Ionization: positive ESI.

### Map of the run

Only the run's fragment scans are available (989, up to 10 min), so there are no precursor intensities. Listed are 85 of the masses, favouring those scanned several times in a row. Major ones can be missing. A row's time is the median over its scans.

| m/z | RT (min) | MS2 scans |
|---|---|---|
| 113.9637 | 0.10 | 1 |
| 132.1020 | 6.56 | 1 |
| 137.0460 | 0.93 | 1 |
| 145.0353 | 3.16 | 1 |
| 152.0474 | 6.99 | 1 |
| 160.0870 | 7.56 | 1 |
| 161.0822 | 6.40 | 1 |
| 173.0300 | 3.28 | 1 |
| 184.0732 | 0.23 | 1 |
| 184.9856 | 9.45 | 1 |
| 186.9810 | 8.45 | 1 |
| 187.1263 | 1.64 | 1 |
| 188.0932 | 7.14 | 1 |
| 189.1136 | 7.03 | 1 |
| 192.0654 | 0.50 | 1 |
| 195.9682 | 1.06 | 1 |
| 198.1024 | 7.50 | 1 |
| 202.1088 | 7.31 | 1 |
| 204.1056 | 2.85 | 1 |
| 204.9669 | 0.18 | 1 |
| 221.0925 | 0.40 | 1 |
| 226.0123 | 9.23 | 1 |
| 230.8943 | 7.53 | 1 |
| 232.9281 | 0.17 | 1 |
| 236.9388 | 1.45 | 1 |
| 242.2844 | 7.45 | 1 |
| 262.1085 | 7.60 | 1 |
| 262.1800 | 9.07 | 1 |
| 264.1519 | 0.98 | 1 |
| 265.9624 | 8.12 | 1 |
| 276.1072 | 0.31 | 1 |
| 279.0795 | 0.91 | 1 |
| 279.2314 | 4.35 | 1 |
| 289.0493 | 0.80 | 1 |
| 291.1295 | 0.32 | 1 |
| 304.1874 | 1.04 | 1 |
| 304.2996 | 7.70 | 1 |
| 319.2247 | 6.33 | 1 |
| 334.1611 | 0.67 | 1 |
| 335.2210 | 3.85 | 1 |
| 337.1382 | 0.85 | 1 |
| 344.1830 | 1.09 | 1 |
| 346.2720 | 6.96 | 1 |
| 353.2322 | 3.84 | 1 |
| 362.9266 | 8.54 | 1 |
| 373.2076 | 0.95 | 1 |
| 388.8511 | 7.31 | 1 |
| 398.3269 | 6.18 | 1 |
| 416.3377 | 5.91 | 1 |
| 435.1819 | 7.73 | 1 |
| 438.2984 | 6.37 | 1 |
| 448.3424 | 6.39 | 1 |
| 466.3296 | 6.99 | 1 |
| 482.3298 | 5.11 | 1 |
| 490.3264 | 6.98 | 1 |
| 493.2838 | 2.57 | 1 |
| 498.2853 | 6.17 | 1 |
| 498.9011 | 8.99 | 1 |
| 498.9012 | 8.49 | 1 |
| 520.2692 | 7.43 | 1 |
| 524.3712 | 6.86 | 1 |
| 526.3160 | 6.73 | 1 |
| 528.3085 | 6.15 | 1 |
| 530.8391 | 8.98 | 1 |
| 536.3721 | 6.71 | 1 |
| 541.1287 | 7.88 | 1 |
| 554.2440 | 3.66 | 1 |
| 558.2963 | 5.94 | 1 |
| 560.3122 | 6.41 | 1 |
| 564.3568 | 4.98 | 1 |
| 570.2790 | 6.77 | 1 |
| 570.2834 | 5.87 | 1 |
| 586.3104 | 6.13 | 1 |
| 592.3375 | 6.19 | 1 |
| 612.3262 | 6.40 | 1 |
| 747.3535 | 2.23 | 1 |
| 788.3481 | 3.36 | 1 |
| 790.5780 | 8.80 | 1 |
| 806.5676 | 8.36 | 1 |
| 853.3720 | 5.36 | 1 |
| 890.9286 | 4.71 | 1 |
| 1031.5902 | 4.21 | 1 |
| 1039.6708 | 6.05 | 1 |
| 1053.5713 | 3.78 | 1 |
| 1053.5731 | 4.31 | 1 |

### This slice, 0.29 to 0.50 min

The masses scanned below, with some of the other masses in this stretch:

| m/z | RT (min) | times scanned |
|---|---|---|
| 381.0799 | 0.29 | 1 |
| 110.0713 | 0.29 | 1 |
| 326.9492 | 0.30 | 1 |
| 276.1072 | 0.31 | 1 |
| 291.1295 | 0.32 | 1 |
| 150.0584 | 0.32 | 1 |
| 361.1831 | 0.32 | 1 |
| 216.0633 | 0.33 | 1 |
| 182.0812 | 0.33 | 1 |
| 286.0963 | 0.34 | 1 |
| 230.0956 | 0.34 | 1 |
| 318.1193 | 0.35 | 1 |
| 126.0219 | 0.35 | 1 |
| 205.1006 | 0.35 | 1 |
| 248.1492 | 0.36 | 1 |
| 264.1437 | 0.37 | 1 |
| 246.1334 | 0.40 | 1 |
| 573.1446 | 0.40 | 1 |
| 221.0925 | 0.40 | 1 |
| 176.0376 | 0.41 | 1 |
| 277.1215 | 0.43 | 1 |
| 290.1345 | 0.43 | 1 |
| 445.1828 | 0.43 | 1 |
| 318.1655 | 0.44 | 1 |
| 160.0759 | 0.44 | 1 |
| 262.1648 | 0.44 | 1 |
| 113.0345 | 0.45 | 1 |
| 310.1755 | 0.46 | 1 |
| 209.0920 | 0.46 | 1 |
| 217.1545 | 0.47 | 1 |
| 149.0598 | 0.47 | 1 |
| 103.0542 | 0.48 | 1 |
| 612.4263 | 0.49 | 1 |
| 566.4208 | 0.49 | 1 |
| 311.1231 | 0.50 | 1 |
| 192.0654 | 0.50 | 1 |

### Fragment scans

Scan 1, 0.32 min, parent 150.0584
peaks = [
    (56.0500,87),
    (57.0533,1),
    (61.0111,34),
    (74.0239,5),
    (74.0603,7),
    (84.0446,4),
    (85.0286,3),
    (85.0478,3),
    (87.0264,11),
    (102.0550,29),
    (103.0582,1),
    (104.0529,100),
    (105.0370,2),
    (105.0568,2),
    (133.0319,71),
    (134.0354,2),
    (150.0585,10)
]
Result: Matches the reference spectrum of Methionine. Formula C5H11NO2S, ion [M+H]+, structure CSCCC(N)C(=O)O.
Peak assignments: 56.0500: C3H6N+ (loss of C2H6O2S); 61.0111: C2H5S+ (loss of C3H7NO2); 74.0239: C2H4NO2+ (loss of C3H8S); 74.0603: C3H8NO+ (loss of C2H4OS); 84.0446: C4H6NO+; 85.0286: C4H5O2+; 87.0264: C4H7S+ (loss of CH5NO2); 102.0550: C4H8NO2+ (loss of CH4S); 104.0529: C4H10NS+ (loss of CH2O2); 105.0370: C4H9OS+ (loss of CH3NO); 133.0319: C5H9O2S+ (loss of NH3); 150.0585: precursor

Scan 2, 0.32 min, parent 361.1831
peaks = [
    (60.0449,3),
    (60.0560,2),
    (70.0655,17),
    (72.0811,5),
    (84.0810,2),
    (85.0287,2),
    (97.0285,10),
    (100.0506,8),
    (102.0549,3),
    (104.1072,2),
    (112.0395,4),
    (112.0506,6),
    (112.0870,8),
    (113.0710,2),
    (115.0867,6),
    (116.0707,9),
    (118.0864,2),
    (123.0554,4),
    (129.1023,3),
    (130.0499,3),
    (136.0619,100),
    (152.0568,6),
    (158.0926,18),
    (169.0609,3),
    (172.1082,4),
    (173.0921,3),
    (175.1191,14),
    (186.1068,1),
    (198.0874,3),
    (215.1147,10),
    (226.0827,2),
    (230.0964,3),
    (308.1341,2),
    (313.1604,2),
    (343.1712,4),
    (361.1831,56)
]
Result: Ion formula probably C13H25N6O6+. (p = 0.69).
Peak assignments: 70.0655: C4H8N+; 72.0811: C4H10N+; 97.0285: C5H5O2+; 100.0506: C3H6N3O+; 112.0506: C4H6N3O+; 112.0870: C5H10N3+; 115.0867: C5H11N2O+; 116.0707: C5H10NO2+; 136.0619: C5H6N5+; 152.0568: C5H6N5O+; 158.0926: C6H12N3O2+; 172.1082: C7H14N3O2+ (loss of C6H11N3O4); 175.1191: C6H15N4O2+ (loss of C7H10N2O4); 215.1147: C8H15N4O3+ (loss of C5H10N2O3); 361.1831: precursor

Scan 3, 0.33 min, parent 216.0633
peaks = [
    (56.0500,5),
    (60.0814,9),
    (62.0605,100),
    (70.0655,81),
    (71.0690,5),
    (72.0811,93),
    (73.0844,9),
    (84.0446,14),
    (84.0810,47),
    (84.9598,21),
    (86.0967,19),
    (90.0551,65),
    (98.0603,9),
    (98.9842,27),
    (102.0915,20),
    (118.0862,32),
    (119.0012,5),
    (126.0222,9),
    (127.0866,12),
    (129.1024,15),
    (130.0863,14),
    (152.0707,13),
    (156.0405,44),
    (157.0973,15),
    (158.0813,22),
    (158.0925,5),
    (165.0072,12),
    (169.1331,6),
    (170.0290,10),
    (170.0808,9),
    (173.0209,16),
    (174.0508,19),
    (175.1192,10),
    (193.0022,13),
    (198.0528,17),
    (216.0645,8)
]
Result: [M+H]+ of C5H14NO6P, probably glycerol-3-phosphoethanolamine, NCCOP(=O)(O)OCC(O)CO. (p = 0.87).
Peak assignments: 56.0500: C3H6N+; 60.0814: C3H10N+ (loss of C2H5O6P); 62.0605: C2H8NO+ (loss of C3H7O5P); 70.0655: C4H8N+; 72.0811: C4H10N+ (loss of CH5O6P); 84.0446: C4H6NO+; 84.0810: C5H10N+; 86.0967: C5H12N+ (loss of H3O6P); 90.0551: C3H8NO2+ (loss of C2H7O4P); 98.0603: C5H8NO+; 98.9842: H4O4P+ (loss of C5H11NO2); 102.0915: C5H12NO+ (loss of H3O5P); 118.0862: C5H12NO2+ (loss of H3PO4); 173.0209: C3H10O6P+ (loss of C2H5N); 198.0528: C5H13NO5P+ (loss of H2O); 216.0645: precursor
Chance of each structure for C5H14NO6P [M+H]+: glycerol-3-phosphoethanolamine, NCCOP(=O)(O)OCC(O)CO: 0.87; other: 0.13

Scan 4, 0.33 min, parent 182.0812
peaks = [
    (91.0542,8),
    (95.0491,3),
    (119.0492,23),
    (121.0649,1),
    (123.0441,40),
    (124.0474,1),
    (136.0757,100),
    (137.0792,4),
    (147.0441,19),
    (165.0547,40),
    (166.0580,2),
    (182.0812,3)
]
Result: [M+H]+, C9H11NO3, NC(Cc1ccc(O)cc1)C(=O)O, Tyrosine [level 2].
Peak assignments: 91.0542: C7H7+ (loss of C2H5NO3); 95.0491: C6H7O+ (loss of C3H5NO2); 119.0492: C8H7O+ (loss of CH5NO2); 121.0649: C8H9O+ (loss of CH3NO2); 123.0441: C7H7O2+ (loss of C2H5NO); 136.0757: C8H10NO+ (loss of CH2O2); 147.0441: C9H7O2+ (loss of H2O + NH3); 165.0547: C9H9O3+ (loss of NH3); 182.0812: precursor

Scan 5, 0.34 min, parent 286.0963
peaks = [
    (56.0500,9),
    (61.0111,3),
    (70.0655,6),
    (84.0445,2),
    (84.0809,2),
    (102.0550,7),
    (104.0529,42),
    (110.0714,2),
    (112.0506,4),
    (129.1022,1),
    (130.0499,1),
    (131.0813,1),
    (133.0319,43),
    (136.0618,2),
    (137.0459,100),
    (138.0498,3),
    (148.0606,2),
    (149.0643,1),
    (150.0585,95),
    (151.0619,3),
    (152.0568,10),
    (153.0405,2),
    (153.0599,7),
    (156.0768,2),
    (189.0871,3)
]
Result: By mass alone: 137.0459 C5H5N4O+, 102.0550 C4H8NO2+, 70.0655 C4H8N+, 56.0500 C3H6N+.

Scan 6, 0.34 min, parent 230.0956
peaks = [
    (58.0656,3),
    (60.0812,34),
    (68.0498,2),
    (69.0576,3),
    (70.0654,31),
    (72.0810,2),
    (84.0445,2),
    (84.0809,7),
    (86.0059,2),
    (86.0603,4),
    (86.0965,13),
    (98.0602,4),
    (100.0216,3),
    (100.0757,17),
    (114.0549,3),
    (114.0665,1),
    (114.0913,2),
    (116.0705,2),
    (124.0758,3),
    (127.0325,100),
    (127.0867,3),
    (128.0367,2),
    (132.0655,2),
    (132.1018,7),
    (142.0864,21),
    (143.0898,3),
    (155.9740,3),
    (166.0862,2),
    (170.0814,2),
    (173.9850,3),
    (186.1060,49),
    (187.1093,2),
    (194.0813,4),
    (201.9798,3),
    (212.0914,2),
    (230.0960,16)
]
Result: Level 3: C9H15N3O2S | [M+H]+ | Ergothioneine or isomer | C[N+](C)(C)C(Cc1c[nH]c(=S)[nH]1)C(=O)[O-].
Peak assignments: 60.0812: C3H10N+ (loss of C6H6N2O2S); 68.0498: C4H6N+ (loss of C5H10N2O2S); 86.0059: C3H4NS+ (loss of C6H12N2O2); 100.0216: C4H6NS+ (loss of C5H10N2O2); 127.0325: C5H7N2S+ (loss of C4H9NO2); 186.1060: C8H16N3S+ (loss of CO2); 230.0960: precursor

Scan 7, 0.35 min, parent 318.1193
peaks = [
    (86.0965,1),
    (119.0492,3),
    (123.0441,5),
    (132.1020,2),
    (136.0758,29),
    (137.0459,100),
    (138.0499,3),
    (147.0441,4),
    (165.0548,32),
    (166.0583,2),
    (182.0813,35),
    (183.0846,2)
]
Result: Formula candidates: C14H24NO3S2+, score 0.84. If right, neutral C14H23NO3S2, [M+H]+. If C14H24NO3S2+: assigned product ions: 182.0813 C9H12NO3+, 165.0548 C9H9O3+, 147.0441 C9H7O2+, 137.0459 C5H13S2+, 136.0758 C8H10NO+, 123.0441 C7H7O2+.

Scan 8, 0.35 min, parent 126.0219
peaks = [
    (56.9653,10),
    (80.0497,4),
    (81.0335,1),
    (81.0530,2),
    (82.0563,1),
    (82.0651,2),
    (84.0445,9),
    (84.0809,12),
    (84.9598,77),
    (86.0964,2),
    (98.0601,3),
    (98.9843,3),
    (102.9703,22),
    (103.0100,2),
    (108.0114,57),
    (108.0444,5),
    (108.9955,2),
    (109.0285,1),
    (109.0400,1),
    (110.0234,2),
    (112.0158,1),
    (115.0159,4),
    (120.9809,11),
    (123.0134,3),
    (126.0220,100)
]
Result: C2H7NO3S, seen as [M+H]+; assigned to Taurine, NCCS(=O)(=O)O.

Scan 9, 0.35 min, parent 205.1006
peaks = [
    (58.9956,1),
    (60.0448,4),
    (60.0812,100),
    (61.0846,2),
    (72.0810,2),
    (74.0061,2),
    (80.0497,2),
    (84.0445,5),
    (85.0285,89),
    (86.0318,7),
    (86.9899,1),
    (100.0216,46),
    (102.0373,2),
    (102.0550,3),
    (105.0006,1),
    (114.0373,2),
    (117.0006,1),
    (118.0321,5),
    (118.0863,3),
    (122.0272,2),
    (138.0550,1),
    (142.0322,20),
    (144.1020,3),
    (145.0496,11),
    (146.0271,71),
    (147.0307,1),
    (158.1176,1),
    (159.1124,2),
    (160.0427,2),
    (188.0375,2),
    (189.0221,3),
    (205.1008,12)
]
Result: Neutral losses: C3H9N to 146.0271. Formula candidates: C8H17N2O2S+, score 0.61. If right, neutral C8H16N2O2S, [M+H]+. If C8H17N2O2S+: assigned ions: 146.0271 C5H8NO2S+, 142.0322 C6H8NOS+, 118.0321 C4H8NOS+, 100.0216 C4H6NS+, 85.0285 C4H5O2+, 84.0445 C4H6NO+, 60.0812 C3H10N+.

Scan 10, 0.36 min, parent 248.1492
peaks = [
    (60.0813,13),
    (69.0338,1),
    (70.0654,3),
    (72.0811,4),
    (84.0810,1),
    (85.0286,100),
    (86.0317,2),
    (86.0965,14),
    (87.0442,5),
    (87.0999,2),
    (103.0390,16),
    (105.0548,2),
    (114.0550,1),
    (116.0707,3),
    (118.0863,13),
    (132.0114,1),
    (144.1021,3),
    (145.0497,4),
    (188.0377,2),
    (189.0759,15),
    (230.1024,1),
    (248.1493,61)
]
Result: Level 3: CAR 4:0;O | C11H21NO5 | [M+H]+. The places of the oxygens and of any double bond are not determined.
Peak assignments: 60.0813: C3H10N+ (loss of C8H12O5); 85.0286: C4H5O2+ (loss of C7H17NO3); 86.0965: C5H12N+ (loss of C6H10O5); 87.0442: C4H7O2+ (loss of C7H15NO3); 103.0390: C4H7O3+ (loss of C7H15NO2); 118.0863: C5H12NO2+ (loss of C6H10O3); 145.0497: C6H9O4+ (loss of C5H13NO); 189.0759: C8H13O5+ (loss of C3H9N); 248.1493: precursor

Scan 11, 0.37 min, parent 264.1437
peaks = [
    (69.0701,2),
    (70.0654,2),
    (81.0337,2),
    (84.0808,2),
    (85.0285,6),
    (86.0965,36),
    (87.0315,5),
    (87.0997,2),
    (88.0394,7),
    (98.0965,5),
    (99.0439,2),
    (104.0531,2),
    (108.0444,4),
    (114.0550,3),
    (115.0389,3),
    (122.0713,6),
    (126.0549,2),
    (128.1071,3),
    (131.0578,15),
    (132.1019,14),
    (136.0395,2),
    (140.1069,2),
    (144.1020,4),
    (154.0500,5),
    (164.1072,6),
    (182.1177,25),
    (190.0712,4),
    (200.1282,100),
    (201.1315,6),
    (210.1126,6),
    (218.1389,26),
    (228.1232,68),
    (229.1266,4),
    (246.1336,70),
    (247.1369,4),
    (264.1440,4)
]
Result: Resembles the [M+H]+ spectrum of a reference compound (CC(C)CC(NC(C=O)C(O)C(O)C(O)CO)C(=O)O, m/z 294.1547); the precursor differs by -CH2O. (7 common, 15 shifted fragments) Likely C11H21NO6, observed as [M+H]+. Treat the relationship as a lead only.
Peak assignments: 85.0285: C4H5O2+ (loss of C7H17NO4); 86.0965: C5H12N+ (loss of C6H10O6); 88.0394: C3H6NO2+ (loss of C8H16O4); 98.0965: C6H12N+ (loss of C5H10O6); 99.0439: C5H7O2+ (loss of C6H15NO4); 114.0550: C5H8NO2+ (loss of C6H14O4); 126.0549: C6H8NO2+; 128.1071: C7H14NO+ (loss of C4H8O5); 132.1019: C6H14NO2+ (loss of C5H8O4); 140.1069: C8H14NO+ (loss of C3H8O5); 144.1020: C7H14NO2+ (loss of C4H8O4); 164.1072: C10H14NO+; 182.1177: C10H16NO2+; 190.0712: C7H12NO5+ (loss of C4H10O); 200.1282: C10H18NO3+ (loss of CH2O2 + H2O); 210.1126: C11H16NO3+ (loss of 3 H2O); 218.1389: C10H20NO4+ (loss of CH2O2); 228.1232: C11H18NO4+ (loss of 2 H2O); 246.1336: C11H20NO5+ (loss of H2O); 264.1440: precursor

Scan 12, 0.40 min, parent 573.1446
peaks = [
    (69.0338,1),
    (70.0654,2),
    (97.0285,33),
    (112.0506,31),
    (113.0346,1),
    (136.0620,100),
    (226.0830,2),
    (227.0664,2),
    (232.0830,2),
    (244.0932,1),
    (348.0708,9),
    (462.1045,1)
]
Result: [M+H]+ of C19H25N8O11P; a weak lead is Nc1ccn(C2OC(CO)C(O)C2OP(=O)(O)OCC2OC(n3cnc4c(N)ncnc43)C(O)C2O)c(=O)n1 or something close to it. (p = 0.53). Class: Pyrimidine nucleotides.
Peak assignments: 97.0285: C5H5O2+; 112.0506: C4H6N3O+; 136.0620: C5H6N5+

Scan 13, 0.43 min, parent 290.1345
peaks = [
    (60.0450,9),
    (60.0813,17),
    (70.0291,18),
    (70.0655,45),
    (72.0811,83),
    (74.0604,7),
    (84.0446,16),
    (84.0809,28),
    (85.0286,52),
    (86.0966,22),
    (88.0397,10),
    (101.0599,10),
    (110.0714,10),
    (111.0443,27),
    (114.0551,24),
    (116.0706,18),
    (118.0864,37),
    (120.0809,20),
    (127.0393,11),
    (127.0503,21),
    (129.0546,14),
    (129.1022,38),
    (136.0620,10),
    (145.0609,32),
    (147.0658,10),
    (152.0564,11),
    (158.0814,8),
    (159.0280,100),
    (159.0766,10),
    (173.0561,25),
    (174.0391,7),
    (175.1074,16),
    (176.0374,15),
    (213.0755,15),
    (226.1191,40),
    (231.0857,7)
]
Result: Ion C11H20N3O6+, likely [M+H]+ of C11H19N3O6; structure open. A better scan would help confirm this. (p = 0.92).
Peak assignments: 60.0450: C2H6NO+; 60.0813: C3H10N+; 70.0291: C3H4NO+; 70.0655: C4H8N+; 72.0811: C4H10N+; 74.0604: C3H8NO+; 84.0446: C4H6NO+; 84.0809: C5H10N+; 85.0286: C4H5O2+; 86.0966: C5H12N+; 88.0397: C3H6NO2+; 101.0599: C5H9O2+ (loss of C6H11N3O4); 110.0714: C5H8N3+ (loss of C6H12O6); 111.0443: C6H7O2+ (loss of C5H13N3O4); 114.0551: C5H8NO2+ (loss of C6H12N2O4); 116.0706: C5H10NO2+ (loss of C6H10N2O4); 118.0864: C5H12NO2+ (loss of C6H8N2O4); 120.0809: C8H10N+ (loss of C3H10N2O6); 127.0393: C6H7O3+ (loss of C5H13N3O3); 127.0503: C5H7N2O2+ (loss of C6H13NO4); 129.0546: C6H9O3+ (loss of C5H11N3O3); 129.1022: C6H13N2O+ (loss of C5H7NO5); 145.0609: C5H9N2O3+ (loss of C6H11NO3); 152.0564: C4H10NO5+ (loss of C7H10N2O); 158.0814: C7H12NO3+ (loss of C4H8N2O3); 159.0766: C6H11N2O3+ (loss of C5H9NO3); 173.0561: C6H9N2O4+ (loss of C5H11NO2); 174.0391: C6H8NO5+ (loss of C5H12N2O); 175.1074: C7H15N2O3+ (loss of C4H5NO3); 213.0755: C10H13O5+ (loss of CH7N3O); 226.1191: C10H16N3O3+ (loss of CH2O2 + H2O); 231.0857: C10H15O6+ (loss of CH5N3)
Chance of each structure for C11H19N3O6 [M+H]+: Asp-Gly-Val, CC(C)C(NC(=O)CNC(=O)C(N)CC(=O)O)C(=O)O: 0.36; Gly-Asp-Val, CC(C)C(NC(=O)C(CC(=O)O)NC(=O)CN)C(=O)O: 0.09; Gly-Val-Asp, CC(C)C(NC(=O)CN)C(=O)NC(CC(=O)O)C(=O)O: 0.03; other: 0.52

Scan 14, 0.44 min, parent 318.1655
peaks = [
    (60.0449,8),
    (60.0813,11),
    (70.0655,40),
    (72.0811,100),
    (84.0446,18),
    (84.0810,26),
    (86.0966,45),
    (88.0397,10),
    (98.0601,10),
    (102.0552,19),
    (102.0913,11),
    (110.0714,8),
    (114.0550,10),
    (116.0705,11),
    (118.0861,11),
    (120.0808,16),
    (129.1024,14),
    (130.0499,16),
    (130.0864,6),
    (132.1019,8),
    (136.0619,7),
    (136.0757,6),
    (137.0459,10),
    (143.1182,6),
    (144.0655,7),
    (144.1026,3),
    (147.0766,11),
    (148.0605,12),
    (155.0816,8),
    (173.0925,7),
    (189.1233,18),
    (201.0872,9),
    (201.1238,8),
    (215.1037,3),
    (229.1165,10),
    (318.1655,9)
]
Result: Ion C13H24N3O6+, likely [M+H]+ of C13H23N3O6; structure open. (p = 0.97).
Peak assignments: 60.0449: C2H6NO+; 60.0813: C3H10N+; 70.0655: C4H8N+; 72.0811: C4H10N+; 84.0446: C4H6NO+; 84.0810: C5H10N+; 86.0966: C5H12N+; 88.0397: C3H6NO2+; 98.0601: C5H8NO+; 102.0552: C4H8NO2+; 102.0913: C5H12NO+; 110.0714: C5H8N3+; 114.0550: C5H8NO2+; 116.0705: C5H10NO2+; 118.0861: C5H12NO2+; 120.0808: C8H10N+ (loss of C5H14N2O6); 129.1024: C6H13N2O+ (loss of C7H11NO5); 130.0499: C5H8NO3+ (loss of C8H16N2O3); 130.0864: C6H12NO2+ (loss of C7H12N2O4); 132.1019: C6H14NO2+ (loss of C7H10N2O4); 136.0757: C8H10NO+ (loss of C5H14N2O5); 143.1182: C7H15N2O+ (loss of C6H9NO5); 144.0655: C6H10NO3+ (loss of C7H14N2O3); 147.0766: C5H11N2O3+ (loss of C8H13NO3); 148.0605: C5H10NO4+ (loss of C8H14N2O2); 155.0816: C7H11N2O2+ (loss of C6H13NO4); 173.0925: C7H13N2O3+ (loss of C6H11NO3); 189.1233: C8H17N2O3+ (loss of C5H7NO3); 201.0872: C8H13N2O4+ (loss of C5H11NO2); 201.1238: C9H17N2O3+ (loss of C4H7NO3); 318.1655: precursor
Chance of each structure for C13H23N3O6 [M+H]+: Glu-Ala-Val, CC(NC(=O)C(N)CCC(=O)O)C(=O)NC(C(=O)O)C(C)C: 0.08; Val-Ala-Glu, CC(NC(=O)C(N)C(C)C)C(=O)NC(CCC(=O)O)C(=O)O: 0.05; other: 0.87

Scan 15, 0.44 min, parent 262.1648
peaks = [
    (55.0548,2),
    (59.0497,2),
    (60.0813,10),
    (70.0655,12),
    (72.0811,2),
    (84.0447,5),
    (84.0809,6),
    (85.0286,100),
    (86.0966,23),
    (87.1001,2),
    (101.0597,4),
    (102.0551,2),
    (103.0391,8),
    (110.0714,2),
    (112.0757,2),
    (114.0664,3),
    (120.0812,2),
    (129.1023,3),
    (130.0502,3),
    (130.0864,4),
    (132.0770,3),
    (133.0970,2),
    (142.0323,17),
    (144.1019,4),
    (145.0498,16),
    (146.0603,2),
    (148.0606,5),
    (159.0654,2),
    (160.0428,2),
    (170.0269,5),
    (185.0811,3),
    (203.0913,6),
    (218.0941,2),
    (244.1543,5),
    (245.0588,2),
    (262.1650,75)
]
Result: Level 3: CAR 5:0;O | C12H23NO5 | [M+H]+. Only the carbons, unsaturation and extra oxygens of the chain are known.
Peak assignments: 60.0813: C3H10N+; 70.0655: C4H8N+ (loss of C8H16O5); 84.0447: C4H6NO+ (loss of C8H18O4); 84.0809: C5H10N+ (loss of C7H14O5); 85.0286: C4H5O2+ (loss of C8H19NO3); 86.0966: C5H12N+ (loss of C7H12O5); 103.0391: C4H7O3+ (loss of C8H17NO2); 130.0864: C6H12NO2+ (loss of C6H12O3); 144.1019: C7H14NO2+ (loss of C5H10O3); 145.0498: C6H9O4+ (loss of C6H15NO); 148.0606: C5H10NO4+ (loss of C7H14O); 203.0913: C9H15O5+ (loss of C3H9N); 244.1543: C12H22NO4+ (loss of H2O); 262.1650: precursor

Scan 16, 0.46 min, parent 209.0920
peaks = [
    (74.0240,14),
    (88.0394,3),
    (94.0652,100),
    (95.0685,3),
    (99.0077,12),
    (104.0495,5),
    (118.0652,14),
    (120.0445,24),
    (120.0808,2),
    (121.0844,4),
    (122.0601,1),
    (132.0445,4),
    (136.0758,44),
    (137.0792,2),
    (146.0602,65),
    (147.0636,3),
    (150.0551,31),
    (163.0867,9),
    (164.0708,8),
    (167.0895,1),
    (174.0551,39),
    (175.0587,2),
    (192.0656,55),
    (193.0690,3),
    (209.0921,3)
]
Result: C10H12N2O3, seen as [M+H]+. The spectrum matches Kynurenine, Nc1ccccc1C(=O)CC(N)C(=O)O (MSI level 2). Isomers are not excluded.
Peak assignments: 74.0240: C2H4NO2+ (loss of C8H9NO); 88.0394: C3H6NO2+ (loss of C7H7NO); 94.0652: C6H8N+ (piece *c1ccccc1N); 99.0077: C4H3O3+ (loss of C6H10N2); 104.0495: C7H6N+ (loss of C3H7NO3); 118.0652: C8H8N+ (loss of C2H5NO3); 120.0445: C7H6NO+ (piece *C(=O)c1ccccc1N); 132.0445: C8H6NO+ (loss of C2H7NO2); 136.0758: C8H10NO+ (piece *CC(=O)c1ccccc1N); 146.0602: C9H8NO+ (loss of CH5NO2); 150.0551: C8H8NO2+ (loss of C2H5NO); 163.0867: C9H11N2O+ (loss of CH2O2); 164.0708: C9H10NO2+ (loss of CH3NO); 174.0551: C10H8NO2+ (loss of H2O + NH3); 192.0656: C10H10NO3+ (loss of NH3); 209.0921: precursor

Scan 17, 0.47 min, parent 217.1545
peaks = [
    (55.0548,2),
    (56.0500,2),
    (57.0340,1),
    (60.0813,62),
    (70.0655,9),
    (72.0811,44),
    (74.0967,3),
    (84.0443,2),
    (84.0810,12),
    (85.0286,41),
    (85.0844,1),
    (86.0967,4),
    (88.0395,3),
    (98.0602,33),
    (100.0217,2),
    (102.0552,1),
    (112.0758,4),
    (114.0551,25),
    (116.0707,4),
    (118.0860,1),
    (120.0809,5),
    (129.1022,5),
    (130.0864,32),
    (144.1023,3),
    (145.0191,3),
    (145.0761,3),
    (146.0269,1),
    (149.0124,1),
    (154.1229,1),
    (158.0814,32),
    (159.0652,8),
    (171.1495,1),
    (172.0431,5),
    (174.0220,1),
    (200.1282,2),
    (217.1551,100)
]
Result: Ion formula C10H21N2O3+; adduct and structure open. (p = 1.00).
Peak assignments: 60.0813: C3H10N+ (loss of C7H11NO3); 70.0655: C4H8N+ (loss of C6H13NO3); 72.0811: C4H10N+ (loss of C6H11NO3); 74.0967: C4H12N+ (loss of C6H9NO3); 84.0810: C5H10N+ (loss of C5H11NO3); 85.0286: C4H5O2+ (loss of C6H16N2O); 86.0967: C5H12N+ (loss of C5H9NO3); 88.0395: C3H6NO2+ (loss of C7H15NO); 98.0602: C5H8NO+ (loss of C5H13NO2); 112.0758: C6H10NO+ (loss of C4H11NO2); 114.0551: C5H8NO2+ (loss of C5H13NO); 116.0707: C5H10NO2+ (loss of C5H11NO); 120.0809: C8H10N+; 129.1022: C6H13N2O+ (loss of C4H8O2); 130.0864: C6H12NO2+ (loss of C4H9NO); 144.1023: C7H14NO2+ (loss of C3H7NO); 158.0814: C7H12NO3+ (loss of C3H9N); 217.1551: precursor
Chance of each structure: CC(C)C(NC(=O)C[N+](C)(C)C)C(=O)O as [M]+ (in silico): 0.18; Valylvaline, CC(C)C(N)C(=O)NC(C(=O)O)C(C)C as [M+H]+: 0.04; other: 0.78

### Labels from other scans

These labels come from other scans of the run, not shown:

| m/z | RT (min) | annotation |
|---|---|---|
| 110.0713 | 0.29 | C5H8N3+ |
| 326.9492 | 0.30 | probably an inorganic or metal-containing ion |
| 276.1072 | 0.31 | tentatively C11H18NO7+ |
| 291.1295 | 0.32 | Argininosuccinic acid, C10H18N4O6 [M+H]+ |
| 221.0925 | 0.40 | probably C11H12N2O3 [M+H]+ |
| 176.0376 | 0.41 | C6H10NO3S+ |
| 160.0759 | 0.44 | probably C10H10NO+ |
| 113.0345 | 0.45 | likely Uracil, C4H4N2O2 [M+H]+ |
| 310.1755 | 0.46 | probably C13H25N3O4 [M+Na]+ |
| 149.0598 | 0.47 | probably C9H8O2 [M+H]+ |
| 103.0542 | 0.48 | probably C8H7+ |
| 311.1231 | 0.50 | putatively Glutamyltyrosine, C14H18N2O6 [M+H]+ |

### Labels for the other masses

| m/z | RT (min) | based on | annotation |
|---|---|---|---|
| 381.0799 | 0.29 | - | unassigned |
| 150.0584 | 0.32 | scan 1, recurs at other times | putatively Methionine, C5H11NO2S [M+H]+ (perhaps background, or a peak's tail) |
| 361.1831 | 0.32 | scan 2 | tentatively C13H25N6O6+ |
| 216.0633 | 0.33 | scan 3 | likely glycerol-3-phosphoethanolamine, C5H14NO6P [M+H]+ |
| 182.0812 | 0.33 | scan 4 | putatively Tyrosine, C9H11NO3 [M+H]+ |
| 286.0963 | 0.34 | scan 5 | unassigned |
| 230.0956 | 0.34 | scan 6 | tentatively Ergothioneine or an isomer, C9H15N3O2S [M+H]+ |
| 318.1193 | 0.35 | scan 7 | unassigned |
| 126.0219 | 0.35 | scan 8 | likely Taurine, C2H7NO3S [M+H]+ |
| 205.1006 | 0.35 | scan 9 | unassigned |
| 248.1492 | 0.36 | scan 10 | CAR 4:0;O, C11H21NO5 [M+H]+ |
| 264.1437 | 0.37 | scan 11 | probably C11H21NO6 [M+H]+ |
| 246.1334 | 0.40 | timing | probably [M+H-H2O]+ of the molecule that gives 264.1437 (C11H21NO6) |
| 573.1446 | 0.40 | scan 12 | tentatively Nc1ccn(C2OC(CO)C(O)C2OP(=O)(O)OCC2OC(n3cnc4c(N)ncnc43)C(O)C2O)c(=O)n1 or an isomer, C19H25N8O11P [M+H]+ |
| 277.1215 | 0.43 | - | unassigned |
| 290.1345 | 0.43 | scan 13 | probably C11H19N3O6 [M+H]+ |
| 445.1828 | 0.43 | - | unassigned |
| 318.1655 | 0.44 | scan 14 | probably C13H23N3O6 [M+H]+ |
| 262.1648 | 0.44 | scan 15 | CAR 5:0;O, C12H23NO5 [M+H]+ |
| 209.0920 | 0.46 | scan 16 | putatively Kynurenine, C10H12N2O3 [M+H]+ |
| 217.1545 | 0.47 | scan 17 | C10H21N2O3+ |
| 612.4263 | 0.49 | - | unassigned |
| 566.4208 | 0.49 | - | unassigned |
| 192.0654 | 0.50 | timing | probably [M+H-NH3]+ of the molecule that gives 209.0920 (putatively Kynurenine) |

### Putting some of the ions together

- At 0.37 min, 2 masses probably come from one molecule, C11H21NO6: 264.1437 [M+H]+ and 246.1334 [M+H-H2O]+.
- At 0.46 min, 2 masses probably come from one molecule, putatively Kynurenine (C10H12N2O3): 209.0920 [M+H]+ and 192.0654 [M+H-NH3]+.